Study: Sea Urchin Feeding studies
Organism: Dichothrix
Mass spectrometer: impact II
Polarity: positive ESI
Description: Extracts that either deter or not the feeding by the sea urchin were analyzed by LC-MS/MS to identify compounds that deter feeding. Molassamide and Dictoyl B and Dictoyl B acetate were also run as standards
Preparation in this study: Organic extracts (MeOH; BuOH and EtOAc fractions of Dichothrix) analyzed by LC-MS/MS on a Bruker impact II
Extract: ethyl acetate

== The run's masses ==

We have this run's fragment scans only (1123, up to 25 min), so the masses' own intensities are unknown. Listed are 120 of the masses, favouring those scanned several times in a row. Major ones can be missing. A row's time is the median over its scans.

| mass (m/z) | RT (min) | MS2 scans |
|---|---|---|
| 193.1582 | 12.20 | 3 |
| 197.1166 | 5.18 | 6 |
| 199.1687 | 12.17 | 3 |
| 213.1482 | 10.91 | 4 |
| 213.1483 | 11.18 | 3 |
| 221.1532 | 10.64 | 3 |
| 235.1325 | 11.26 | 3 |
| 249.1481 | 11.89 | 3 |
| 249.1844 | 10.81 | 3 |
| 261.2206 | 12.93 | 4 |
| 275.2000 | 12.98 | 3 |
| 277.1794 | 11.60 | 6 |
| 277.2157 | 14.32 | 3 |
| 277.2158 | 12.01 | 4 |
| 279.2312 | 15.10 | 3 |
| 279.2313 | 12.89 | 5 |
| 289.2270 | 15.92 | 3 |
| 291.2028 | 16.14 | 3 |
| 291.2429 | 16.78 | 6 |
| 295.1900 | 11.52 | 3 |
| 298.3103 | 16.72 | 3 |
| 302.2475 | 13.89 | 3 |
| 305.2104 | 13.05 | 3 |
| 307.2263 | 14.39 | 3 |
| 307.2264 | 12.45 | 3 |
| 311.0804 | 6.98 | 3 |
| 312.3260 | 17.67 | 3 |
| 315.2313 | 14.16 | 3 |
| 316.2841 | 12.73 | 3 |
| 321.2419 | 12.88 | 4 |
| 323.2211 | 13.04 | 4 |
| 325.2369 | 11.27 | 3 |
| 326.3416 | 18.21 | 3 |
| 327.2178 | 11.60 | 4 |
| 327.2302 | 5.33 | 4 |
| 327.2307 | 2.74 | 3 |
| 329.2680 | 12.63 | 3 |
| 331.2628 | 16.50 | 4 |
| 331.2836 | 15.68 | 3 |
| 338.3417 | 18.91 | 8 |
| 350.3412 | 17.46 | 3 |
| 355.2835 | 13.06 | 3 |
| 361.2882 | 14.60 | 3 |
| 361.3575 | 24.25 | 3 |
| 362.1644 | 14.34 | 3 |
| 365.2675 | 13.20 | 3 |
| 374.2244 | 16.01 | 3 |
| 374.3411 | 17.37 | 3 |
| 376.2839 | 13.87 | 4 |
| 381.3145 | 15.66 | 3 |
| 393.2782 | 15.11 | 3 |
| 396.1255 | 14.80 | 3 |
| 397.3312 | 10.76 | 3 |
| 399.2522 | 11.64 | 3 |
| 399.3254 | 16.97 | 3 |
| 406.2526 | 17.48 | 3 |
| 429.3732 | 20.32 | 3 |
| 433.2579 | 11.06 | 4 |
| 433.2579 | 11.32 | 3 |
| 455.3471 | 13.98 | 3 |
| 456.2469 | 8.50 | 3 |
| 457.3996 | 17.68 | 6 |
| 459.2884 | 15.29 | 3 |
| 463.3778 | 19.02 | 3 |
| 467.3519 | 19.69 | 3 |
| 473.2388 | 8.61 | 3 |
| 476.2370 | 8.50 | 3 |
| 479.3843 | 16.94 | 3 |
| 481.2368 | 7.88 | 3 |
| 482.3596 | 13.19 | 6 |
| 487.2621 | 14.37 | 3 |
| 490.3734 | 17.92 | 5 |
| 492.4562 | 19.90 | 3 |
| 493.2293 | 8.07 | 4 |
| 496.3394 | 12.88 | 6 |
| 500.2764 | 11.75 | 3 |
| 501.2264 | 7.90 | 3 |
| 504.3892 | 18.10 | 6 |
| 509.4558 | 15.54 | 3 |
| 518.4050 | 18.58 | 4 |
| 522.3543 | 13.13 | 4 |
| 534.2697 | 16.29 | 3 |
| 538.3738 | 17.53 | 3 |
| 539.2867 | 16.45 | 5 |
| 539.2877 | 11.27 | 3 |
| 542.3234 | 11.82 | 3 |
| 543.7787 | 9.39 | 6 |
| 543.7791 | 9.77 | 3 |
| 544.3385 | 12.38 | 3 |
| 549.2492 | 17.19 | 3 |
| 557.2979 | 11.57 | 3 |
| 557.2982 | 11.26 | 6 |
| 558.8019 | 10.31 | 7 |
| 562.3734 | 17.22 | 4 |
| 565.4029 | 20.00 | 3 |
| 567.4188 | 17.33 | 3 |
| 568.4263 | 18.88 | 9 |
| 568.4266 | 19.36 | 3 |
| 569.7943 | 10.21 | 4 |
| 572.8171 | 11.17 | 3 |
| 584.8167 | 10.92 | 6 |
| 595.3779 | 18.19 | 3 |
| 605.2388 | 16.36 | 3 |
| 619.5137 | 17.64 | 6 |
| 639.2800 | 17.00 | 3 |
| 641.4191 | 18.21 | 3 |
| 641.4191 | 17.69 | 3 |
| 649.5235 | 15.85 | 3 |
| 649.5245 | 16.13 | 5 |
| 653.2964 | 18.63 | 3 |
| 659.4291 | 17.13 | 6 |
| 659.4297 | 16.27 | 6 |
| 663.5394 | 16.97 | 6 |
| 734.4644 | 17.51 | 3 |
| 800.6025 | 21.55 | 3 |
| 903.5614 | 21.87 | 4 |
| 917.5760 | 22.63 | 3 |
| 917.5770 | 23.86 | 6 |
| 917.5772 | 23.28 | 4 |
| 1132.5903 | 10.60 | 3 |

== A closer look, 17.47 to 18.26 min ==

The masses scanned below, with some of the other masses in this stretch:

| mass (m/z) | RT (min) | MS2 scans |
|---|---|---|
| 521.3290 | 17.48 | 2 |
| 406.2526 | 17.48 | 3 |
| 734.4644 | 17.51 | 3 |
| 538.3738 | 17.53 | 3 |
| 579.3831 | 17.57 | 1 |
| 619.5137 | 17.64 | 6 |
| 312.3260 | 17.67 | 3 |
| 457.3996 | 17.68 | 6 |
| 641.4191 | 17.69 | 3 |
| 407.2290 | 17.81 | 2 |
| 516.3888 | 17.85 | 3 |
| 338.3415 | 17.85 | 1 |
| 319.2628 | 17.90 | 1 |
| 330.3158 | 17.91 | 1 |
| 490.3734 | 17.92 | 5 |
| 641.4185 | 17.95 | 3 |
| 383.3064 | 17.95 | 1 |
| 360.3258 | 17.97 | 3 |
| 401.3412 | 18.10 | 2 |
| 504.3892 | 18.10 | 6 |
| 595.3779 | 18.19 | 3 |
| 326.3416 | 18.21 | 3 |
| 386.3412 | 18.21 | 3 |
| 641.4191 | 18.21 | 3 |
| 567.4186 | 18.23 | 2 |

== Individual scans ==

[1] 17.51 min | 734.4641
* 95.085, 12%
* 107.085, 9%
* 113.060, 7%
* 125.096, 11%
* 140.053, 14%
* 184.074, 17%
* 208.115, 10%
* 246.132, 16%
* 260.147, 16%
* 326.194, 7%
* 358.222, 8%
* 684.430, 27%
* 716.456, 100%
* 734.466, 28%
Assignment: Small ions: 125.096 C8H13O+, 113.060 C6H9O2+, 107.085 C8H11+, 95.085 C7H11+. No confident formula. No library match.

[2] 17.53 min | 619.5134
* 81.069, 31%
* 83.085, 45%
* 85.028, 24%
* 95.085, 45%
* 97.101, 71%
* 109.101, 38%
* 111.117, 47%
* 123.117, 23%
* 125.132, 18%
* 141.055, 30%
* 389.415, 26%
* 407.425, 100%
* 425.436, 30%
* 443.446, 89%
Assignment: Likely formula C35H70O8 ([M+H]+, ion C35H71O8+). Confidence 0.95.
Peaks:
m/z 443.446 C28H59O3+
m/z 425.436 C28H57O2+
m/z 407.425 C28H55O+
m/z 141.055 C7H9O3+
m/z 125.132 C9H17+
m/z 123.117 C9H15+
m/z 111.117 C8H15+
m/z 109.101 C8H13+
m/z 97.101 C7H13+
m/z 95.085 C7H11+
m/z 85.028 C4H5O2+
m/z 83.085 C6H11+
m/z 81.069 C6H9+

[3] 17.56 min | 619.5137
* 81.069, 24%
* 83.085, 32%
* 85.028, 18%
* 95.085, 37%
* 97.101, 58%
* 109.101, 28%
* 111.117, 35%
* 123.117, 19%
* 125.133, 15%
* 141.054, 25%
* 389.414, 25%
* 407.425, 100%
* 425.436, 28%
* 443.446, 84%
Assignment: Likely formula C35H70O8 ([M+H]+, ion C35H71O8+). Confidence 0.95.
Peaks:
m/z 443.446 C28H59O3+
m/z 425.436 C28H57O2+
m/z 407.425 C28H55O+
m/z 141.054 C7H9O3+
m/z 125.133 C9H17+
m/z 123.117 C9H15+
m/z 111.117 C8H15+
m/z 109.101 C8H13+
m/z 97.101 C7H13+
m/z 95.085 C7H11+
m/z 85.028 C4H5O2+
m/z 83.085 C6H11+
m/z 81.069 C6H9+

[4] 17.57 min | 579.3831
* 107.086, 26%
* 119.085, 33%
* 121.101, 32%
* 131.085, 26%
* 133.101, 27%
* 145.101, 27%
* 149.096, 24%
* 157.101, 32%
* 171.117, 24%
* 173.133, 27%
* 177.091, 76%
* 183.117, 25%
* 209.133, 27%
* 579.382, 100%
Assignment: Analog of Alloxanthin (CC(C#CC1=C(C)CC(O)CC1(C)C)=CC=CC(C)=CC=CC=C(C)C=CC=C(C)C#CC1=C(C)CC(O)CC1(C)C); mass difference +13.9793, +O -H2. Ion C40H51O3+, neutral C40H50O3. The link is tentative.
Peaks:
m/z 579.382 C40H51O3+ precursor
m/z 209.133 C16H17+
m/z 183.117 C14H15+
m/z 171.117 C13H15+
m/z 157.101 C12H13+
m/z 145.101 C11H13+
m/z 133.101 C10H13+
m/z 131.085 C10H11+
m/z 121.101 C9H13+
m/z 119.085 C9H11+
m/z 107.086 C8H11+

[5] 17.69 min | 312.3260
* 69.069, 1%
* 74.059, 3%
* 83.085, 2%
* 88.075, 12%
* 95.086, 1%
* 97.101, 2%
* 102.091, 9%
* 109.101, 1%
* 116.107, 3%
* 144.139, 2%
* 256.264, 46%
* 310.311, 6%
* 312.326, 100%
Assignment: Composition C20H42NO+; not identified further.

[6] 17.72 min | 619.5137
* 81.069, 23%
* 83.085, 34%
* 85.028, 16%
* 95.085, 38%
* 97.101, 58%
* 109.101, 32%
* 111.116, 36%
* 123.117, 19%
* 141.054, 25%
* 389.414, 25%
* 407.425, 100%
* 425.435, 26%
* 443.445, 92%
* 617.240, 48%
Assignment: Likely formula C35H70O8 ([M+H]+, ion C35H71O8+). Confidence 0.94.
Peaks:
m/z 443.445 C28H59O3+
m/z 425.435 C28H57O2+
m/z 407.425 C28H55O+
m/z 141.054 C7H9O3+
m/z 123.117 C9H15+
m/z 111.116 C8H15+
m/z 109.101 C8H13+
m/z 97.101 C7H13+
m/z 95.085 C7H11+
m/z 85.028 C4H5O2+
m/z 83.085 C6H11+
m/z 81.069 C6H9+

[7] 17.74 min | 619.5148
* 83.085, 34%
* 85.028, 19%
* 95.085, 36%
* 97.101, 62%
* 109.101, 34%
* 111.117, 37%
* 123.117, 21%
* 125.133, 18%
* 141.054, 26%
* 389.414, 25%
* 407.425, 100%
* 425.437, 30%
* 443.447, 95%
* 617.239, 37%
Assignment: Likely formula C35H70O8 ([M+H]+, ion C35H71O8+). Confidence 0.94.
Peaks:
m/z 407.425 C28H55O+
m/z 141.054 C7H9O3+
m/z 125.133 C9H17+
m/z 123.117 C9H15+
m/z 111.117 C8H15+
m/z 109.101 C8H13+
m/z 97.101 C7H13+
m/z 95.085 C7H11+
m/z 85.028 C4H5O2+
m/z 83.085 C6H11+

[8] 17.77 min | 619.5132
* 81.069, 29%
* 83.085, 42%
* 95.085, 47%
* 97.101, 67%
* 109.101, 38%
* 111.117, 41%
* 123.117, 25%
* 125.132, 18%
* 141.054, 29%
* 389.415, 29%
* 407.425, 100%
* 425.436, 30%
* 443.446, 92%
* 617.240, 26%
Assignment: Likely formula C35H70O8 ([M+H]+, ion C35H71O8+). Confidence 0.95.
Peaks:
m/z 443.446 C28H59O3+
m/z 425.436 C28H57O2+
m/z 407.425 C28H55O+
m/z 141.054 C7H9O3+
m/z 125.132 C9H17+
m/z 123.117 C9H15+
m/z 111.117 C8H15+
m/z 109.101 C8H13+
m/z 97.101 C7H13+
m/z 95.085 C7H11+
m/z 83.085 C6H11+
m/z 81.069 C6H9+

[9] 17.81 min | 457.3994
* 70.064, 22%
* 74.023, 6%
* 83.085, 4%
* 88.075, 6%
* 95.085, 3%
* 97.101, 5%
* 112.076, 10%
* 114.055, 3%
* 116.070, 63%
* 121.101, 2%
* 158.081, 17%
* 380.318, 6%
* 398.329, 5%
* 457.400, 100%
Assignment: Ranked ion formulas (unconfirmed): C26H53N2O4+, score 0.73. Top candidate: [M+H]+ of C26H52N2O4. Under C26H53N2O4+: fragments: 158.081 C7H12NO3+, 116.070 C5H10NO2+, 114.055 C5H8NO2+, 112.076 C6H10NO+, 97.101 C7H13+, 95.085 C7H11+, 88.075 C4H10NO+, 83.085 C6H11+, 74.023 C2H4NO2+, 70.064 C4H8N+. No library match.

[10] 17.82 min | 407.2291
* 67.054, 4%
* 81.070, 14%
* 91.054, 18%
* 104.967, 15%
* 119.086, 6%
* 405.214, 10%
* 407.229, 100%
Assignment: Small ions: 91.054 C7H7+, 81.070 C6H9+, 67.054 C5H7+. Commonly read as 91.054 (benzyl or tropylium), though other structures fit. No confident formula. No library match.

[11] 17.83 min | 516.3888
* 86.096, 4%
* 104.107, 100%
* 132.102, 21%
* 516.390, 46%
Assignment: Tentatively LDGCC 18:1, CCCCCCCCC=CCCCCCCCC(=O)OCC(O)COC(OCC[N+](C)(C)C)C(=O)[O-] or a related isomer (C28H53NO7, [M+H]+). Confidence 0.63.
Peaks:
m/z 516.390 C28H54NO7+ precursor
m/z 132.102 C6H14NO2+
m/z 104.107 C5H14NO+

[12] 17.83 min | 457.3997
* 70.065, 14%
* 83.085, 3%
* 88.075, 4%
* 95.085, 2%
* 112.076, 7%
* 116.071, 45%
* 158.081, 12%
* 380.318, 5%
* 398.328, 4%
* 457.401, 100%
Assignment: Ranked ion formulas (unconfirmed): C26H53N2O4+, score 0.69. Top candidate: [M+H]+ of C26H52N2O4. Under C26H53N2O4+: assigned product ions: 158.081 C7H12NO3+, 116.071 C5H10NO2+, 112.076 C6H10NO+, 95.085 C7H11+, 88.075 C4H10NO+, 83.085 C6H11+, 70.065 C4H8N+. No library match.

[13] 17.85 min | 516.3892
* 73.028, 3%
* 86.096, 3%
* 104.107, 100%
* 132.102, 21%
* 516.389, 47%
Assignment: Tentatively LDGCC 18:1, CCCCCCCCC=CCCCCCCCC(=O)OCC(O)COC(OCC[N+](C)(C)C)C(=O)[O-] or a related isomer (C28H53NO7, [M+H]+). Confidence 0.63.
Peaks:
m/z 516.389 C28H54NO7+ precursor
m/z 132.102 C6H14NO2+
m/z 104.107 C5H14NO+

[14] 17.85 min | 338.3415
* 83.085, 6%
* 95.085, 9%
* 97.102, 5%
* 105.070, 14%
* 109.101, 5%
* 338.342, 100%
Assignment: Composition C22H44NO+; not identified further. Confidence 1.00.
Peaks:
m/z 338.342 C22H44NO+ precursor
m/z 109.101 C8H13+
m/z 105.070 C8H9+
m/z 97.102 C7H13+
m/z 95.085 C7H11+
m/z 83.085 C6H11+

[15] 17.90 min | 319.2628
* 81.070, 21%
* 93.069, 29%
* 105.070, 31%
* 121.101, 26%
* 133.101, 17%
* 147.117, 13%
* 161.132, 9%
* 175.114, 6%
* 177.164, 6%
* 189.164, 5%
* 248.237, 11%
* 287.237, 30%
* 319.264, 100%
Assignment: Composition C21H35O2+; not identified further. Confidence 1.00.
Peaks:
m/z 319.264 C21H35O2+ precursor
m/z 287.237 C20H31O+ loss of CH4O
m/z 177.164 C13H21+
m/z 161.132 C12H17+
m/z 133.101 C10H13+
m/z 121.101 C9H13+
m/z 105.070 C8H9+
m/z 93.069 C7H9+
m/z 81.070 C6H9+

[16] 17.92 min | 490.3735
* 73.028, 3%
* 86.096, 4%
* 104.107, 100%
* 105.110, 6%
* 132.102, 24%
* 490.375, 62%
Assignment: Likely LDGCC 16:0, CCCCCCCCCCCCCCCC(=O)OCC(O)COC(OCC[N+](C)(C)C)C(=O)[O-] or a close isomer (C26H51NO7, [M+H]+). Confidence 0.84.
Peaks:
m/z 490.375 C26H52NO7+ precursor
m/z 132.102 C6H14NO2+
m/z 104.107 C5H14NO+
m/z 86.096 C5H12N+

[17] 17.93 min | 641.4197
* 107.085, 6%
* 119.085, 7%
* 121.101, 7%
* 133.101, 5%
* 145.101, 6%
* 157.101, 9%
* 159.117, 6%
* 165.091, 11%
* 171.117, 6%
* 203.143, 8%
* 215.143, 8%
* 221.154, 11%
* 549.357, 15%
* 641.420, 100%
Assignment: Composition C42H57O5+; not identified further. Confidence 0.95.
Peaks:
m/z 641.420 C42H57O5+ precursor
m/z 549.357 C35H49O5+ loss of C7H8
m/z 221.154 C14H21O2+
m/z 215.143 C15H19O+
m/z 203.143 C14H19O+
m/z 171.117 C13H15+
m/z 165.091 C10H13O2+
m/z 159.117 C12H15+
m/z 157.101 C12H13+
m/z 145.101 C11H13+
m/z 133.101 C10H13+
m/z 121.101 C9H13+
m/z 119.085 C9H11+
m/z 107.085 C8H11+
Structure candidates for C42H58O6 [M+H-H2O]+, most likely first:
Fucoxanthin, CC(=O)OC1CC(C)(C)C(=C=CC(C)=CC=CC(C)=CC=CC=C(C)C=CC=C(C)C(=O)CC23OC2(C)CC(O)CC3(C)C)C(C)(O)C1 23%
not listed 77%

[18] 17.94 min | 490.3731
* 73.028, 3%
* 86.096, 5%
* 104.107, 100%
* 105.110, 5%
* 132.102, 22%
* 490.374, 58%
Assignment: Likely LDGCC 16:0, CCCCCCCCCCCCCCCC(=O)OCC(O)COC(OCC[N+](C)(C)C)C(=O)[O-] or a close isomer (C26H51NO7, [M+H]+). Confidence 0.84.
Peaks:
m/z 490.374 C26H52NO7+ precursor
m/z 132.102 C6H14NO2+
m/z 104.107 C5H14NO+
m/z 86.096 C5H12N+

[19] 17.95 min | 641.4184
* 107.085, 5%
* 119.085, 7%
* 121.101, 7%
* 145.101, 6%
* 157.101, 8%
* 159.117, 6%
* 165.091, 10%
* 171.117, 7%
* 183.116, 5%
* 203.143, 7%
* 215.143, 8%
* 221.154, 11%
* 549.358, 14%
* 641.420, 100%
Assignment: Composition C42H57O5+; not identified further. Confidence 0.95. Class: Prenol lipids.
Peaks:
m/z 641.420 C42H57O5+ precursor
m/z 549.358 C35H49O5+ loss of C7H8
m/z 221.154 C14H21O2+
m/z 215.143 C15H19O+
m/z 203.143 C14H19O+
m/z 183.116 C14H15+
m/z 171.117 C13H15+
m/z 165.091 C10H13O2+
m/z 159.117 C12H15+
m/z 157.101 C12H13+
m/z 145.101 C11H13+
m/z 121.101 C9H13+
m/z 119.085 C9H11+
m/z 107.085 C8H11+
Structure candidates for C42H58O6 [M+H-H2O]+, most likely first:
Fucoxanthin, CC(=O)OC1CC(C)(C)C(=C=CC(C)=CC=CC(C)=CC=CC=C(C)C=CC=C(C)C(=O)CC23OC2(C)CC(O)CC3(C)C)C(C)(O)C1 23%
not listed 77%

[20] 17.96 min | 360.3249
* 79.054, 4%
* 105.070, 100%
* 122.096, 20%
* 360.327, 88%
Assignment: Tentatively C16 0 N-Acyl 2-phenylethylamine, CCCCCCCCCCCCCCCC(=O)NCCc1ccccc1 or a related isomer (C24H41NO, [M+H]+). Confidence 0.59.
Peaks:
m/z 360.327 C24H42NO+ precursor
m/z 122.096 C8H12N+
m/z 105.070 C8H9+
m/z 79.054 C6H7+
Structure candidates for C24H41NO [M+H]+, most likely first:
C16 0 N-Acyl 2-phenylethylamine, CCCCCCCCCCCCCCCC(=O)NCCc1ccccc1 22%
not listed 78%

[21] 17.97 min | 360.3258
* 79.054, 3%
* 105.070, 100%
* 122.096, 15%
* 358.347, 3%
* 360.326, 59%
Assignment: Tentatively C16 0 N-Acyl 2-phenylethylamine, CCCCCCCCCCCCCCCC(=O)NCCc1ccccc1 or a related isomer (C24H41NO, [M+H]+). Confidence 0.59.
Peaks:
m/z 360.326 C24H42NO+ precursor
m/z 122.096 C8H12N+
m/z 105.070 C8H9+
Structure candidates for C24H41NO [M+H]+, most likely first:
C16 0 N-Acyl 2-phenylethylamine, CCCCCCCCCCCCCCCC(=O)NCCc1ccccc1 22%
not listed 78%

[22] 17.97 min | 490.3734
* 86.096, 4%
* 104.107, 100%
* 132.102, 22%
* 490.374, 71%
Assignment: Likely LDGCC 16:0, CCCCCCCCCCCCCCCC(=O)OCC(O)COC(OCC[N+](C)(C)C)C(=O)[O-] or a close isomer (C26H51NO7, [M+H]+). Confidence 0.84.
Peaks:
m/z 490.374 C26H52NO7+ precursor
m/z 132.102 C6H14NO2+
m/z 104.107 C5H14NO+
m/z 86.096 C5H12N+

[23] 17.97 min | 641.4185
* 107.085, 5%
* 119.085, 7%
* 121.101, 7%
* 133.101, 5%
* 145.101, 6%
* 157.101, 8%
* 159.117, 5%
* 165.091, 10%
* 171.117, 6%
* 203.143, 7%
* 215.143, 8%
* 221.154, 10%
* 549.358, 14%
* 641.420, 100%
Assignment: Composition C42H57O5+; not identified further. Confidence 0.95.
Peaks:
m/z 641.420 C42H57O5+ precursor
m/z 549.358 C35H49O5+ loss of C7H8
m/z 221.154 C14H21O2+
m/z 215.143 C15H19O+
m/z 203.143 C14H19O+
m/z 171.117 C13H15+
m/z 165.091 C10H13O2+
m/z 159.117 C12H15+
m/z 157.101 C12H13+
m/z 145.101 C11H13+
m/z 133.101 C10H13+
m/z 121.101 C9H13+
m/z 119.085 C9H11+
m/z 107.085 C8H11+
Structure candidates for C42H58O6 [M+H-H2O]+, most likely first:
Fucoxanthin, CC(=O)OC1CC(C)(C)C(=C=CC(C)=CC=CC(C)=CC=CC=C(C)C=CC=C(C)C(=O)CC23OC2(C)CC(O)CC3(C)C)C(C)(O)C1 23%
not listed 77%

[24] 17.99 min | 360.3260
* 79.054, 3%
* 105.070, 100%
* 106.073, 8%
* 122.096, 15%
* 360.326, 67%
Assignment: Composition C24H42NO+; not identified further. Confidence 1.00. Class: Fatty Acyls.
Peaks:
m/z 360.326 C24H42NO+ precursor
m/z 122.096 C8H12N+
m/z 105.070 C8H9+

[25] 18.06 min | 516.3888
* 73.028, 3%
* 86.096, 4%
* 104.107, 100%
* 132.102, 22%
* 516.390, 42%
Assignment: Tentatively LDGCC 18:1, CCCCCCCCC=CCCCCCCCC(=O)OCC(O)COC(OCC[N+](C)(C)C)C(=O)[O-] or a related isomer (C28H53NO7, [M+H]+). Confidence 0.63.
Peaks:
m/z 516.390 C28H54NO7+ precursor
m/z 132.102 C6H14NO2+
m/z 104.107 C5H14NO+

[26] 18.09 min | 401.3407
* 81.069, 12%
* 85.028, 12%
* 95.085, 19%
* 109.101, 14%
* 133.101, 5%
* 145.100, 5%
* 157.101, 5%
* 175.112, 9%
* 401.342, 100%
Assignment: Composition C27H45O2+; not identified further. Confidence 1.00. Class: Steroids and steroid derivatives.
Peaks:
m/z 401.342 C27H45O2+ precursor
m/z 175.112 C12H15O+
m/z 157.101 C12H13+
m/z 145.100 C11H13+
m/z 133.101 C10H13+
m/z 109.101 C8H13+
m/z 95.085 C7H11+
m/z 85.028 C4H5O2+
m/z 81.069 C6H9+

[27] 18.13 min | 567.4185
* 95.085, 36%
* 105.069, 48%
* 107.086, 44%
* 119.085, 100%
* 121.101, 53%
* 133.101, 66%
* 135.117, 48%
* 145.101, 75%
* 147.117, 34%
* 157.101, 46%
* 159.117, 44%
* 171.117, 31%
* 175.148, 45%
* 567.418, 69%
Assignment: Likely formula C40H54O2 ([M+H]+, ion C40H55O2+). Confidence 0.82. Class: Prenol lipids.
Peaks:
m/z 567.418 C40H55O2+ precursor
m/z 175.148 C13H19+
m/z 171.117 C13H15+
m/z 159.117 C12H15+
m/z 157.101 C12H13+
m/z 147.117 C11H15+
m/z 145.101 C11H13+
m/z 135.117 C10H15+
m/z 133.101 C10H13+
m/z 121.101 C9H13+
m/z 119.085 C9H11+
m/z 107.086 C8H11+
m/z 105.069 C8H9+
m/z 95.085 C7H11+

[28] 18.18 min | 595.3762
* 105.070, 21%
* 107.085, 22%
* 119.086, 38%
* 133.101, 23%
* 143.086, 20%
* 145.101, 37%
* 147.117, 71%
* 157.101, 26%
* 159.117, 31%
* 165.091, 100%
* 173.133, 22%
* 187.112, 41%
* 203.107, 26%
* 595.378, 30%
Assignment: Composition C40H51O4+; not identified further. Confidence 0.97. Class: Prenol lipids.
Peaks:
m/z 595.378 C40H51O4+ precursor
m/z 203.107 C13H15O2+
m/z 187.112 C13H15O+
m/z 173.133 C13H17+
m/z 165.091 C10H13O2+
m/z 159.117 C12H15+
m/z 157.101 C12H13+
m/z 147.117 C11H15+
m/z 145.101 C11H13+
m/z 143.086 C11H11+
m/z 133.101 C10H13+
m/z 119.086 C9H11+
m/z 107.085 C8H11+
m/z 105.070 C8H9+

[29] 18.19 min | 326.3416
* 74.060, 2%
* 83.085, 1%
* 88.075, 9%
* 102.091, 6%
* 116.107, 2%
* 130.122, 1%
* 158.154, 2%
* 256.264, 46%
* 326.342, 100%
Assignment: Likely formula C21H43NO ([M+H]+, ion C21H44NO+). Confidence 0.97. Class: Fatty Acyls.
Peaks:
m/z 326.342 C21H44NO+ precursor
m/z 256.264 C16H34NO+ loss of C5H10
m/z 116.107 C6H14NO+
m/z 102.091 C5H12NO+
m/z 88.075 C4H10NO+
m/z 74.060 C3H8NO+
Structure candidates for C21H43NO [M+H]+, most likely first:
amylamine-C16:0, CCCCCCCCCCCCCCCC(=O)NCCCCC 16%
N-(3-methylbutyl)hexadecanamide, CCCCCCCCCCCCCCCC(=O)NCCC(C)C 10%
CCCCCCCCCCCCCCCC(=O)NCC(C)CC (in silico) 6%
not listed 68%

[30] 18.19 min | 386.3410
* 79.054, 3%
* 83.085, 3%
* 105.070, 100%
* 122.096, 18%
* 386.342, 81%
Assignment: A weak lead: FA 18:1 amide of phenethylamine, C26H43NO, [M+H]+. Confidence 0.66.
Peaks:
m/z 386.342 C26H44NO+ precursor
m/z 122.096 C8H12N+
m/z 105.070 C8H9+

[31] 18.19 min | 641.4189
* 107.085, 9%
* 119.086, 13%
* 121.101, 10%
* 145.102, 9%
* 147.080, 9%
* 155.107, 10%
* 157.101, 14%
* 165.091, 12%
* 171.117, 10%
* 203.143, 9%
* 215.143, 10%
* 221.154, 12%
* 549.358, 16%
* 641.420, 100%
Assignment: Composition C42H57O5+; not identified further. Confidence 0.95. Class: Prenol lipids.
Peaks:
m/z 641.420 C42H57O5+ precursor
m/z 549.358 C35H49O5+ loss of C7H8
m/z 221.154 C14H21O2+
m/z 215.143 C15H19O+
m/z 203.143 C14H19O+
m/z 171.117 C13H15+
m/z 165.091 C10H13O2+
m/z 157.101 C12H13+
m/z 155.107 C9H15O2+
m/z 147.080 C10H11O+
m/z 145.102 C11H13+
m/z 121.101 C9H13+
m/z 119.086 C9H11+
m/z 107.085 C8H11+
Structure candidates for C42H58O6 [M+H-H2O]+, most likely first:
Fucoxanthin, CC(=O)OC1CC(C)(C)C(=C=CC(C)=CC=CC(C)=CC=CC=C(C)C=CC=C(C)C(=O)CC23OC2(C)CC(O)CC3(C)C)C(C)(O)C1 23%
not listed 77%

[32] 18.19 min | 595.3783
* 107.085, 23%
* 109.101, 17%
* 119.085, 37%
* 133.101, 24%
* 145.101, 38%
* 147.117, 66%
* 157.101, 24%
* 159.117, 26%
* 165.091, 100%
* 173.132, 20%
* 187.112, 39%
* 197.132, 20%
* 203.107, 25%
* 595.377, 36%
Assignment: Composition C40H51O4+; not identified further. Confidence 0.97. Class: Prenol lipids.
Peaks:
m/z 595.377 C40H51O4+ precursor
m/z 197.132 C15H17+
m/z 187.112 C13H15O+
m/z 173.132 C13H17+
m/z 165.091 C10H13O2+
m/z 159.117 C12H15+
m/z 157.101 C12H13+
m/z 147.117 C11H15+
m/z 145.101 C11H13+
m/z 133.101 C10H13+
m/z 119.085 C9H11+
m/z 109.101 C8H13+
m/z 107.085 C8H11+

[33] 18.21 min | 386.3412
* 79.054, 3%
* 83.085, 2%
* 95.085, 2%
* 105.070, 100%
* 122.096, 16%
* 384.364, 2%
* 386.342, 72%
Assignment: A weak lead: FA 18:1 amide of phenethylamine, C26H43NO, [M+H]+. Confidence 0.53.
Peaks:
m/z 386.342 C26H44NO+ precursor
m/z 122.096 C8H12N+
m/z 105.070 C8H9+

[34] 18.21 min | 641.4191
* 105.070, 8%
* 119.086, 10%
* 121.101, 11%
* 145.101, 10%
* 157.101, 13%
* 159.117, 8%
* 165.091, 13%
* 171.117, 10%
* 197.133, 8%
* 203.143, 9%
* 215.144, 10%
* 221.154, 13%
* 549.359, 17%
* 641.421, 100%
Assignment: Composition C42H57O5+; not identified further. Confidence 0.95. Class: Prenol lipids.
Peaks:
m/z 641.421 C42H57O5+ precursor
m/z 221.154 C14H21O2+
m/z 203.143 C14H19O+
m/z 197.133 C15H17+
m/z 171.117 C13H15+
m/z 165.091 C10H13O2+
m/z 159.117 C12H15+
m/z 157.101 C12H13+
m/z 145.101 C11H13+
m/z 121.101 C9H13+
m/z 119.086 C9H11+
m/z 105.070 C8H9+
Structure candidates for C42H58O6 [M+H-H2O]+, most likely first:
Fucoxanthin, CC(=O)OC1CC(C)(C)C(=C=CC(C)=CC=CC(C)=CC=CC=C(C)C=CC=C(C)C(=O)CC23OC2(C)CC(O)CC3(C)C)C(C)(O)C1 23%
not listed 77%

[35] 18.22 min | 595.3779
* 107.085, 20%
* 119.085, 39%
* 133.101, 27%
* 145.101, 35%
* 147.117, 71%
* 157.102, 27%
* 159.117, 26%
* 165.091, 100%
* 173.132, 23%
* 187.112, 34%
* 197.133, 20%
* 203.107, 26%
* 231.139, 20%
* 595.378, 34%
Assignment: Composition C40H51O4+; not identified further. Confidence 0.97.
Peaks:
m/z 595.378 C40H51O4+ precursor
m/z 187.112 C13H15O+
m/z 173.132 C13H17+
m/z 165.091 C10H13O2+
m/z 159.117 C12H15+
m/z 157.102 C12H13+
m/z 147.117 C11H15+
m/z 145.101 C11H13+
m/z 133.101 C10H13+
m/z 119.085 C9H11+
m/z 107.085 C8H11+

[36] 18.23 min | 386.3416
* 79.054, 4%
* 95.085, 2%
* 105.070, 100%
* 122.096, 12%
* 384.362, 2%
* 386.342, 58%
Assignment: A weak lead: FA 18:1 amide of phenethylamine, C26H43NO, [M+H]+. Confidence 0.53.
Peaks:
m/z 386.342 C26H44NO+ precursor
m/z 122.096 C8H12N+
m/z 105.070 C8H9+

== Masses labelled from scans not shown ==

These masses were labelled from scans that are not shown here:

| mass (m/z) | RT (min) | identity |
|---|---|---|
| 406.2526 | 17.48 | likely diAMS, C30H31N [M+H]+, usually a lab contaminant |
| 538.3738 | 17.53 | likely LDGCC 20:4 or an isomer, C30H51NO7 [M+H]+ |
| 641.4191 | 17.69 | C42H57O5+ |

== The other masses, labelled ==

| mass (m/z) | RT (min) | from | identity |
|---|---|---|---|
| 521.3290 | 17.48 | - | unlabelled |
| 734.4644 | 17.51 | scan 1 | unlabelled |
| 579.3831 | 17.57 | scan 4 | C40H51O3+ |
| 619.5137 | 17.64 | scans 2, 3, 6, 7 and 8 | probably C35H70O8 [M+H]+ |
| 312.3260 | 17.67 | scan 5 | probably C20H42NO+ |
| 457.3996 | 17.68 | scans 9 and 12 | unlabelled |
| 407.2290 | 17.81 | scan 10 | unlabelled |
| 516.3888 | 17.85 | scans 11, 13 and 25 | tentatively LDGCC 18:1 or an isomer, C28H53NO7 [M+H]+ |
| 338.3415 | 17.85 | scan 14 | C22H44NO+ |
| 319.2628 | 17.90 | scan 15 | C21H35O2+ |
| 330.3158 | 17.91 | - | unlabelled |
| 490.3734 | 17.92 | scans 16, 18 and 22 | likely LDGCC 16:0 or an isomer, C26H51NO7 [M+H]+ |
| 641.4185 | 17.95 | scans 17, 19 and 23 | C42H57O5+ |
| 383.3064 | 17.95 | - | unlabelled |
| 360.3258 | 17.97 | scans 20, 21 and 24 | tentatively C16 0 N-Acyl 2-phenylethylamine or an isomer, C24H41NO [M+H]+ |
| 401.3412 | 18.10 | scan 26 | C27H45O2+ |
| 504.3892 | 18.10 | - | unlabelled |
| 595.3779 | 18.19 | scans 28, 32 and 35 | C40H51O4+ |
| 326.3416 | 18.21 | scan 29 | probably C21H43NO [M+H]+ |
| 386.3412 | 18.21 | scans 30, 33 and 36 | tentatively FA 18:1 amide of phenethylamine, C26H43NO [M+H]+ |
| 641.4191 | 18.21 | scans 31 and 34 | C42H57O5+ |
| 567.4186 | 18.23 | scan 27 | probably C40H54O2 [M+H]+ |